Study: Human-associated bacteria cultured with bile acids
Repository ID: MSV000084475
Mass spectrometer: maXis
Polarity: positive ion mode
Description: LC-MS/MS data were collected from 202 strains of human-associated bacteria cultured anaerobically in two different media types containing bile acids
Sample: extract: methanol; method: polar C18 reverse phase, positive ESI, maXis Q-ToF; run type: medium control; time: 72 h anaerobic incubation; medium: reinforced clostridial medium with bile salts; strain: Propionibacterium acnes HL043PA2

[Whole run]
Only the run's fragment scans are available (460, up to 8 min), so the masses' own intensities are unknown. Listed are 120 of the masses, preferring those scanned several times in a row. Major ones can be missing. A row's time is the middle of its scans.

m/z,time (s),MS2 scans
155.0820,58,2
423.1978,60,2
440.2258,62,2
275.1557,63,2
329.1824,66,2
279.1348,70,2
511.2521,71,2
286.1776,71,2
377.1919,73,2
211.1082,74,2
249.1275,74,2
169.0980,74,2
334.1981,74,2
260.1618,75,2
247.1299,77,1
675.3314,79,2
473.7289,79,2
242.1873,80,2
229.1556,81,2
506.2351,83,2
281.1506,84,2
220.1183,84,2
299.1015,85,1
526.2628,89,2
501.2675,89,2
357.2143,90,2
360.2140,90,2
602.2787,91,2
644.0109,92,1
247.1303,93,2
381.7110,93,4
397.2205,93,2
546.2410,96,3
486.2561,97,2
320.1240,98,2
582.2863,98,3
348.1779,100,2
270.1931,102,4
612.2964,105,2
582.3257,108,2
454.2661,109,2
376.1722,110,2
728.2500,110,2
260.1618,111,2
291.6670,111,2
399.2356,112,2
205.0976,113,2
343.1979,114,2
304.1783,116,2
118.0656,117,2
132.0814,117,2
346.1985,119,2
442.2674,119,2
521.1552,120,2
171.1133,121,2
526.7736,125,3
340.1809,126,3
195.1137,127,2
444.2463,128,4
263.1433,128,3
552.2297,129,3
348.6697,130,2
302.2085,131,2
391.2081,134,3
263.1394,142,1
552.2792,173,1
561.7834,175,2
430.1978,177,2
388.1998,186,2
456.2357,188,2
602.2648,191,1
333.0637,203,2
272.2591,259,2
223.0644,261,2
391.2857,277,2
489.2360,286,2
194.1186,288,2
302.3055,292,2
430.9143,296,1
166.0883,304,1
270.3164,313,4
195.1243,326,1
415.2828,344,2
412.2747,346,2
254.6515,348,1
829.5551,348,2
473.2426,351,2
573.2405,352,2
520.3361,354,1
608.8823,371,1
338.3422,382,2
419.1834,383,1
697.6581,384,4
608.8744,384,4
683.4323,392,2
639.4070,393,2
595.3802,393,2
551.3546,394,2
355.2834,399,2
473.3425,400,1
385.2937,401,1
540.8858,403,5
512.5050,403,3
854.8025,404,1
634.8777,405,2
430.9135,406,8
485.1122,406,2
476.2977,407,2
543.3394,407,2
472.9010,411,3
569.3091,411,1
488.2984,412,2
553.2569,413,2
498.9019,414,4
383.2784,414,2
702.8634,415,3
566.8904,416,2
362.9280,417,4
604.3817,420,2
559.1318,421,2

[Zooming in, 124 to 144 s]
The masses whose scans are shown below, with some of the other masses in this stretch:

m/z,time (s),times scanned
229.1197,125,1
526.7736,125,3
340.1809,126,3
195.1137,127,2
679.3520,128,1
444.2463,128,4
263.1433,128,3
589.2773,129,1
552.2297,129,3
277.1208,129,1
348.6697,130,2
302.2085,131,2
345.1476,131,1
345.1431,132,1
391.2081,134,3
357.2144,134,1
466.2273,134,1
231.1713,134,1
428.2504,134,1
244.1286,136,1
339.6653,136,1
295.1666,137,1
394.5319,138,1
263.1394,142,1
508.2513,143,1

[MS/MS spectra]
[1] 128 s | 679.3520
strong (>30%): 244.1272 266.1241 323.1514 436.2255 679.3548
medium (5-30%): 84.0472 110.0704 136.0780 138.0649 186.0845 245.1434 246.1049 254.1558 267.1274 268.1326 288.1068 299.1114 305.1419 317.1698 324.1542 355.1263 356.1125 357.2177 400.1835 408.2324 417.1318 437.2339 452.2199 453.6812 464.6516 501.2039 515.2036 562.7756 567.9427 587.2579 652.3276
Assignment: Tentative composition C29H47N10O9+.
Candidates for C29H46N10O9 [M+H]+, with the chance of each: CC(C)CC(NC(=O)CNC(=O)C(CCC(N)=O)NC(=O)C(N)Cc1cnc[nH]1)C(=O)N1CCCC1C(=O)NC(CCC(N)=O)C(=O)O, p=0.35; other, p=0.65
Assigned peaks: 254.1558 C17H20NO+; 408.2324 C13H30N9O6+; 417.1318 C20H21N2O8+; 501.2039 C18H29N8O9+; 587.2579 C26H35N8O8+; 652.3276 C27H44N10O9+•; 679.3548 C29H47N10O9+ (precursor)

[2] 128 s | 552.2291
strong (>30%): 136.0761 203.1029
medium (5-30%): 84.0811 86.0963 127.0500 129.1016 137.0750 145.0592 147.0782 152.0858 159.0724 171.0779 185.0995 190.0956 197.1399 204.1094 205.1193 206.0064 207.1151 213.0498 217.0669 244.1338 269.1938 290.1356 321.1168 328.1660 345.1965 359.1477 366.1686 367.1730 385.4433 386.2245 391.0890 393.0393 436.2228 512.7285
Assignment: C24H34N5O10+; most likely C24H33N5O10 as [M+H]+. No structure assigned. Class: Polypeptides. A better scan would help confirm this.
Candidates for C24H33N5O10 [M+H]+, with the chance of each: CC(NC(=O)C(N)CC(=O)O)C(=O)NC(Cc1ccc(O)cc1)C(=O)N1CCCC1C(=O)NC(CO)C(=O)O, p=0.49; other, p=0.51
Assigned peaks: 84.0811 C5H10N+; 86.0963 C5H12N+; 127.0500 C5H7N2O2+; 136.0761 C8H10NO+; 171.0779 C7H11N2O3+; 197.1399 C9H17N4O+; 203.1029 C8H15N2O4+; 204.1094 C6H14N5O3+; 205.1193 C8H17N2O4+; 217.0669 C4H13N2O8+; 244.1338 C15H18NO2+; 290.1356 C11H20N3O6+; 328.1660 C18H22N3O3+; 345.1965 C23H25N2O+; 391.0890 C16H15N4O8+

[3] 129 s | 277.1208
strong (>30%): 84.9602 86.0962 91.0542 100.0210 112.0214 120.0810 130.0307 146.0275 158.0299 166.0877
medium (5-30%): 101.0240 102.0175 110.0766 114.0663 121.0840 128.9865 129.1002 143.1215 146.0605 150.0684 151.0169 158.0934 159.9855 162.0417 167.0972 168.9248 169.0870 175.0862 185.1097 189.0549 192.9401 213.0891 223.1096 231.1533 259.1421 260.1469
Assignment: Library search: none. No confident formula. Small ions: 166.0877 C9H12NO2+, 120.0810 C8H10N+, 91.0542 C7H7+, 86.0962 C5H12N+. Possible markers: 120.0810 (phenylalanine immonium), 91.0542 (benzyl or tropylium), 86.0962 (leucine or isoleucine immonium).

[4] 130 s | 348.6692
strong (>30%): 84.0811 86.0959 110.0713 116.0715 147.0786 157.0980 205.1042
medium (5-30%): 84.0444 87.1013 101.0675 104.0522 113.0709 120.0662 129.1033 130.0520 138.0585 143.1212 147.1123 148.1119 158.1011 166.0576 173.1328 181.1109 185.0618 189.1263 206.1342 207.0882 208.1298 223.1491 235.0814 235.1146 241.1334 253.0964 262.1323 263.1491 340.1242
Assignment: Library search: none. No confident formula. Small ions: 148.1119 C10H14N+, 147.1123 C6H15N2O2+, 129.1033 C6H13N2O+, 120.0662 C4H10NO3+, 116.0715 C5H10NO2+, 113.0709 C5H9N2O+, 110.0713 C5H8N3+, 86.0959 C5H12N+, 84.0811 C5H10N+, 84.0444 C4H6NO+. Possible markers: 110.0713 (histidine immonium), 86.0959 (leucine or isoleucine immonium), 84.0811 (lysine or pipecolate immonium).

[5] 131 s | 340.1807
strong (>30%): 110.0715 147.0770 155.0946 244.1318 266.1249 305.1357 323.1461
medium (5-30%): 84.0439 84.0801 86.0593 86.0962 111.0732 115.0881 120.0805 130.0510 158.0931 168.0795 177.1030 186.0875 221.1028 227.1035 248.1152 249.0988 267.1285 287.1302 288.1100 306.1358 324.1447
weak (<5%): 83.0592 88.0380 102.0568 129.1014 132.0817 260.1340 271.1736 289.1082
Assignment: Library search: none. No confident formula. Small ions: 130.0510 C5H8NO3+, 120.0805 C8H10N+, 86.0962 C5H12N+, 86.0593 C4H8NO+, 84.0801 C5H10N+, 84.0439 C4H6NO+. Possible markers: 86.0962 (leucine or isoleucine immonium).

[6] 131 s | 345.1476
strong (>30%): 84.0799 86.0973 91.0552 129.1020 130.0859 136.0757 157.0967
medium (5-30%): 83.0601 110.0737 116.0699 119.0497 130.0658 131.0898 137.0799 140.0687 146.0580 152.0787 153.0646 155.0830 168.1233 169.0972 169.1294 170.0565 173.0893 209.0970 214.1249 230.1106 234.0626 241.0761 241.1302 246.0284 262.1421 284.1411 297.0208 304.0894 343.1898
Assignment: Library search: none. No confident formula. Small ions: 130.0658 C9H8N+, 91.0552 C7H7+, 86.0973 C5H12N+, 83.0601 C4H7N2+. Possible markers: 91.0552 (benzyl or tropylium), 86.0973 (leucine or isoleucine immonium).

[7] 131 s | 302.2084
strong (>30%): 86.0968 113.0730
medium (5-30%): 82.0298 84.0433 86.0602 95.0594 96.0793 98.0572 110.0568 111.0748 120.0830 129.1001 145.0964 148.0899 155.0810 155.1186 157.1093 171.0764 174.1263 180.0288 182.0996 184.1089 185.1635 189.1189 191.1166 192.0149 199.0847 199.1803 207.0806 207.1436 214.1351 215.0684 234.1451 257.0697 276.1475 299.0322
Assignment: Tentative composition C14H28N3O4+. A better scan would help confirm this.

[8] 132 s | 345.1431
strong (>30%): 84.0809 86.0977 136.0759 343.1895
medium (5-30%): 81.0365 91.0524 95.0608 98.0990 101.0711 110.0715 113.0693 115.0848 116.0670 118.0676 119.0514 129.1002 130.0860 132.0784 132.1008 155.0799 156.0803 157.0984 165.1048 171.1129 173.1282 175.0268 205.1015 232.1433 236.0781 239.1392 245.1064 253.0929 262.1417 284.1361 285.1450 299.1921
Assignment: Tentative composition C18H21N2O5+. A better scan would help confirm this.

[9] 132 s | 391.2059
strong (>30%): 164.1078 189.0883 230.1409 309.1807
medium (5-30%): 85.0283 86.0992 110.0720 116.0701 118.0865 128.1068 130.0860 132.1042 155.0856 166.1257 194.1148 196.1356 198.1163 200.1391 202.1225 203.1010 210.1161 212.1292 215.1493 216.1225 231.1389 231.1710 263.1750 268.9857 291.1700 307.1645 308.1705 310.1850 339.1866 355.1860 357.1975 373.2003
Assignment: C17H31N2O8+; most likely C17H30N2O8 as [M+H]+. No structure assigned. Class: Carboxylic acids and derivatives. A better scan would help confirm this.
Candidates for C17H30N2O8 [M+H]+, with the chance of each: CC(C)CC(NCC(=O)C(O)C(O)C(O)CO)C(=O)N1CCCC1C(=O)O (in silico), p=0.14; other, p=0.86
Assigned peaks: 85.0283 C4H5O2+; 116.0701 C5H10NO2+; 118.0865 C5H12NO2+; 128.1068 C7H14NO+; 130.0860 C6H12NO2+; 155.0856 C12H11+; 164.1078 C10H14NO+; 189.0883 C7H13N2O4+; 198.1163 C13H14N2+•; 202.1225 C13H16NO+; 210.1161 C14H14N2+•; 212.1292 C11H18NO3+; 216.1225 C10H18NO4+; 230.1409 C14H18N2O+•; 231.1389 C15H19O2+; 231.1710 C11H23N2O3+; 263.1750 C15H23N2O2+; 291.1700 C16H23N2O3+; 307.1645 C16H23N2O4+; 309.1807 C16H25N2O4+; 355.1860 C17H27N2O6+ (loss of 2 H2O)

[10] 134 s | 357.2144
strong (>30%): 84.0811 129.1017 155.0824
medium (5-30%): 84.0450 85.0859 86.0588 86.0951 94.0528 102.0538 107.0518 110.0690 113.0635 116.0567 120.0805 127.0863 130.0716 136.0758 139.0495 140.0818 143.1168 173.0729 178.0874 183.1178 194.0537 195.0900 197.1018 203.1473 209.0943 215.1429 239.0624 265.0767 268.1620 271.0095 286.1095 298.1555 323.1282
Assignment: Tentative composition C16H29N4O5+. A better scan would help confirm this.
Assigned peaks: 84.0450 C4H6NO+; 84.0811 C5H10N+; 120.0805 C8H10N+; 127.0863 C6H11N2O+; 129.1017 C6H13N2O+; 136.0758 C8H10NO+; 140.0818 C6H10N3O+; 155.0824 C7H11N2O2+; 178.0874 C10H12NO2+; 183.1178 C14H15+; 195.0900 C10H13NO3+•

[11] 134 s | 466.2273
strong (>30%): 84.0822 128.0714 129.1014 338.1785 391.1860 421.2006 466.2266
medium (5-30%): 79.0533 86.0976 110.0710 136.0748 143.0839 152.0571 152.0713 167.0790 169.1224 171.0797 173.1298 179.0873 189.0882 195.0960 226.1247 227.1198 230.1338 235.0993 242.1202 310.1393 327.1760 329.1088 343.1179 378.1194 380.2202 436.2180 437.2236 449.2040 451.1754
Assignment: C19H33N5NaO7+; most likely C19H33N5O7 as [M+Na]+. No structure assigned. Another ion of the same compound would help confirm this.
Assigned peaks: 86.0976 C5H12N+; 110.0710 C5H8N3+; 128.0714 C6H10NO2+; 136.0748 C6H8N4+•; 152.0571 C5H6N5O+; 152.0713 C8H10NO2+; 167.0790 C6H12N2NaO2+; 169.1224 C10H17O2+; 171.0797 C10H9N3+•; 227.1198 C14H15N2O+; 235.0993 C14H11N4+; 380.2202 C19H30N3O5+ (loss of H3N2NaO2); 391.1860 C18H28N2NaO6+ (loss of CH5N3O); 436.2180 C18H31N5NaO6+ (loss of CH2O); 437.2236 C18H32N5NaO6+•; 449.2040 C19H30N4NaO7+ (loss of NH3); 466.2266 C19H33N5NaO7+ (precursor)

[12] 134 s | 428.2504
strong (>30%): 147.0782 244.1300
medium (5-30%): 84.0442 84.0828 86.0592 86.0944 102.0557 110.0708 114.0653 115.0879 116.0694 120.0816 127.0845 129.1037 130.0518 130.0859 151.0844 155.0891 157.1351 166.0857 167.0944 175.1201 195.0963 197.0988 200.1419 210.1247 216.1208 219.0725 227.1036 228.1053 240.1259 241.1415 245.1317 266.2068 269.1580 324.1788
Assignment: Tentative composition C19H34N5O6+.
Assigned peaks: 84.0442 C4H6NO+; 102.0557 C4H8NO2+; 110.0708 C5H8N3+; 120.0816 C8H10N+; 130.0859 C6H12NO2+; 175.1201 C6H15N4O2+; 210.1247 C10H16N3O2+; 219.0725 C6H11N4O5+; 227.1036 C10H15N2O4+; 244.1300 C10H18N3O4+; 266.2068 C11H28N3O4+

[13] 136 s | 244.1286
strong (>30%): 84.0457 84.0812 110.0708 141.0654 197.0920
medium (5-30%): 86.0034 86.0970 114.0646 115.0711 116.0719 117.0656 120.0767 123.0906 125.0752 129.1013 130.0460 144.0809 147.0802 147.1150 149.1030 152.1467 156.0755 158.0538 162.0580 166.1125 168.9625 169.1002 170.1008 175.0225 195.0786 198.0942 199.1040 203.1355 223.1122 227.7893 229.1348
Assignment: C10H18N3O4+; most likely C10H17N3O4 as [M+H]+. No structure assigned. A better scan would help confirm this.
Candidates for C10H17N3O4 [M+H]+, with the chance of each: NC(=O)CCC(NC(=O)CCN1CC1)C(=O)O (in silico), p=0.06; glutaminylproline, NC(=O)CCC(N)C(=O)N1CCCC1C(=O)O, p=0.04; other, p=0.90
Assigned peaks: 84.0812 C5H10N+; 86.0970 C5H12N+; 110.0708 C5H8N3+; 117.0656 C4H9N2O2+; 120.0767 C3H10N3O2+; 141.0654 C6H9N2O2+; 197.0920 C9H13N2O3+ (loss of CH5NO)

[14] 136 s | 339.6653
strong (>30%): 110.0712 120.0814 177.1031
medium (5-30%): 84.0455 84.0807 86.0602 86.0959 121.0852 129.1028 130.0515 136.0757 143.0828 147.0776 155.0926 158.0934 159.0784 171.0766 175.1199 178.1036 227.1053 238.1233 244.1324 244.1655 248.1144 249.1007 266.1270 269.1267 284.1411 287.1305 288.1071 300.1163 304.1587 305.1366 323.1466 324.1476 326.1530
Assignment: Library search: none. No confident formula. Small ions: 129.1028 C6H13N2O+, 120.0814 C8H10N+, 110.0712 C5H8N3+, 86.0959 C5H12N+, 86.0602 C4H8NO+, 84.0807 C5H10N+, 84.0455 C4H6NO+. Possible markers: 120.0814 (phenylalanine immonium), 110.0712 (histidine immonium), 86.0959 (leucine or isoleucine immonium).

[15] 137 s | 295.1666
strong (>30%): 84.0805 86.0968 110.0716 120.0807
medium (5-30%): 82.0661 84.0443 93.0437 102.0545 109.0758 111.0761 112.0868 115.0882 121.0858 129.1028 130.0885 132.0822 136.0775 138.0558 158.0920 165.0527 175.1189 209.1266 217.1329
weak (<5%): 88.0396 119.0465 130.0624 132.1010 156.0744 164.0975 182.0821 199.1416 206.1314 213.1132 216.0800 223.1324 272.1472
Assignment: Likely H-Leu-Tyr-OH, CC(C)CC(N)C(=O)NC(Cc1ccc(O)cc1)C(=O)O or a close isomer (C15H22N2O4, [M+H]+). Class: Carboxylic acids and derivatives.
Candidates for C15H22N2O4 [M+H]+, with the chance of each: H-Leu-Tyr-OH, CC(C)CC(N)C(=O)NC(Cc1ccc(O)cc1)C(=O)O, p=0.12; 2-(6-aminohexanoylamino)-3-(4-hydroxyphenyl)propanoic acid, NCCCCCC(=O)NC(Cc1ccc(O)cc1)C(=O)O, p=0.05; other, p=0.83
Assigned peaks: 82.0661 C5H8N+; 84.0443 C4H6NO+; 84.0805 C5H10N+; 86.0968 C5H12N+; 88.0396 C3H6NO2+; 102.0545 C4H8NO2+; 109.0758 C6H9N2+; 120.0807 C8H10N+; 129.1028 C6H13N2O+; 138.0558 C7H8NO2+; 182.0821 C9H12NO3+; 217.1329 C13H17N2O+ (loss of C2H6O3); 223.1324 C13H19O3+ (loss of C2H4N2O)

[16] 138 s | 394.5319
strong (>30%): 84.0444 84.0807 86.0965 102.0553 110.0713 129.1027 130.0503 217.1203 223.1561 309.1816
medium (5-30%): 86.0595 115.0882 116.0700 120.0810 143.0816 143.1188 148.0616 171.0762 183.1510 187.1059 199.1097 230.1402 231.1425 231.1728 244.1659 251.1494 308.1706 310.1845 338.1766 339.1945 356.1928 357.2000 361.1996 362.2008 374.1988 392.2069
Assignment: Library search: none. No confident formula. Small ions: 171.0762 C7H11N2O3+, 143.1188 C7H15N2O+, 143.0816 C6H11N2O2+, 130.0503 C5H8NO3+, 129.1027 C6H13N2O+, 120.0810 C8H10N+, 116.0700 C5H10NO2+, 110.0713 C5H8N3+, 102.0553 C4H8NO2+, 86.0965 C5H12N+, 86.0595 C4H8NO+, 84.0807 C5H10N+, 84.0444 C4H6NO+. Possible markers: 120.0810 (phenylalanine immonium), 110.0713 (histidine immonium), 86.0965 (leucine or isoleucine immonium).

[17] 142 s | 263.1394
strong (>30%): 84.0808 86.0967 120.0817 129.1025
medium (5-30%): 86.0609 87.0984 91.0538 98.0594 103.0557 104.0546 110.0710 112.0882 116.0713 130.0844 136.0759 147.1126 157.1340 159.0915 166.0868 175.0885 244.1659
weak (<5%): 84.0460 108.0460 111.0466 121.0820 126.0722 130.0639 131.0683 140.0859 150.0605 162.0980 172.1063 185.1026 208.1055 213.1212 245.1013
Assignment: C14H19N2O3+; most likely C14H18N2O3 as [M+H]+. No structure assigned. A better scan would help confirm this.
Assigned peaks: 84.0808 C5H10N+; 86.0609 C4H8NO+; 86.0967 C5H12N+; 91.0538 C7H7+; 98.0594 C5H8NO+; 116.0713 C5H10NO2+; 120.0817 C8H10N+; 129.1025 C6H13N2O+; 136.0759 C8H10NO+; 147.1126 C6H15N2O2+; 159.0915 C10H11N2+; 166.0868 C9H12NO2+ (loss of C5H7NO)

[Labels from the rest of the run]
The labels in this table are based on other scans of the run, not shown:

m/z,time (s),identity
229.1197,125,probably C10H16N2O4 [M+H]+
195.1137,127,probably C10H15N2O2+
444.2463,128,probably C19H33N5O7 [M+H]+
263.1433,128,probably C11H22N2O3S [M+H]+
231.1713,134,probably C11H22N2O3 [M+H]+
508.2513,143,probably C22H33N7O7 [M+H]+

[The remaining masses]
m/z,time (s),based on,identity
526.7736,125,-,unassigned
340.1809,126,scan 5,unassigned
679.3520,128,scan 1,tentatively C29H47N10O9+
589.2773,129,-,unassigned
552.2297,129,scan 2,probably C24H33N5O10 [M+H]+
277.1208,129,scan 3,unassigned
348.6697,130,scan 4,unassigned
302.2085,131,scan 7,tentatively C14H28N3O4+
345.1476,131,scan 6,unassigned
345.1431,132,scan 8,tentatively C18H21N2O5+
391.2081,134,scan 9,probably C17H30N2O8 [M+H]+
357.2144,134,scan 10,tentatively C16H29N4O5+
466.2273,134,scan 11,probably C19H33N5O7 [M+Na]+
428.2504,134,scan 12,tentatively C19H34N5O6+
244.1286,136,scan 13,probably C10H17N3O4 [M+H]+
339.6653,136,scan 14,unassigned
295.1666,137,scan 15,"likely H-Leu-Tyr-OH or an isomer, C15H22N2O4 [M+H]+"
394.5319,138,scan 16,unassigned
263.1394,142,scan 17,probably C14H18N2O3 [M+H]+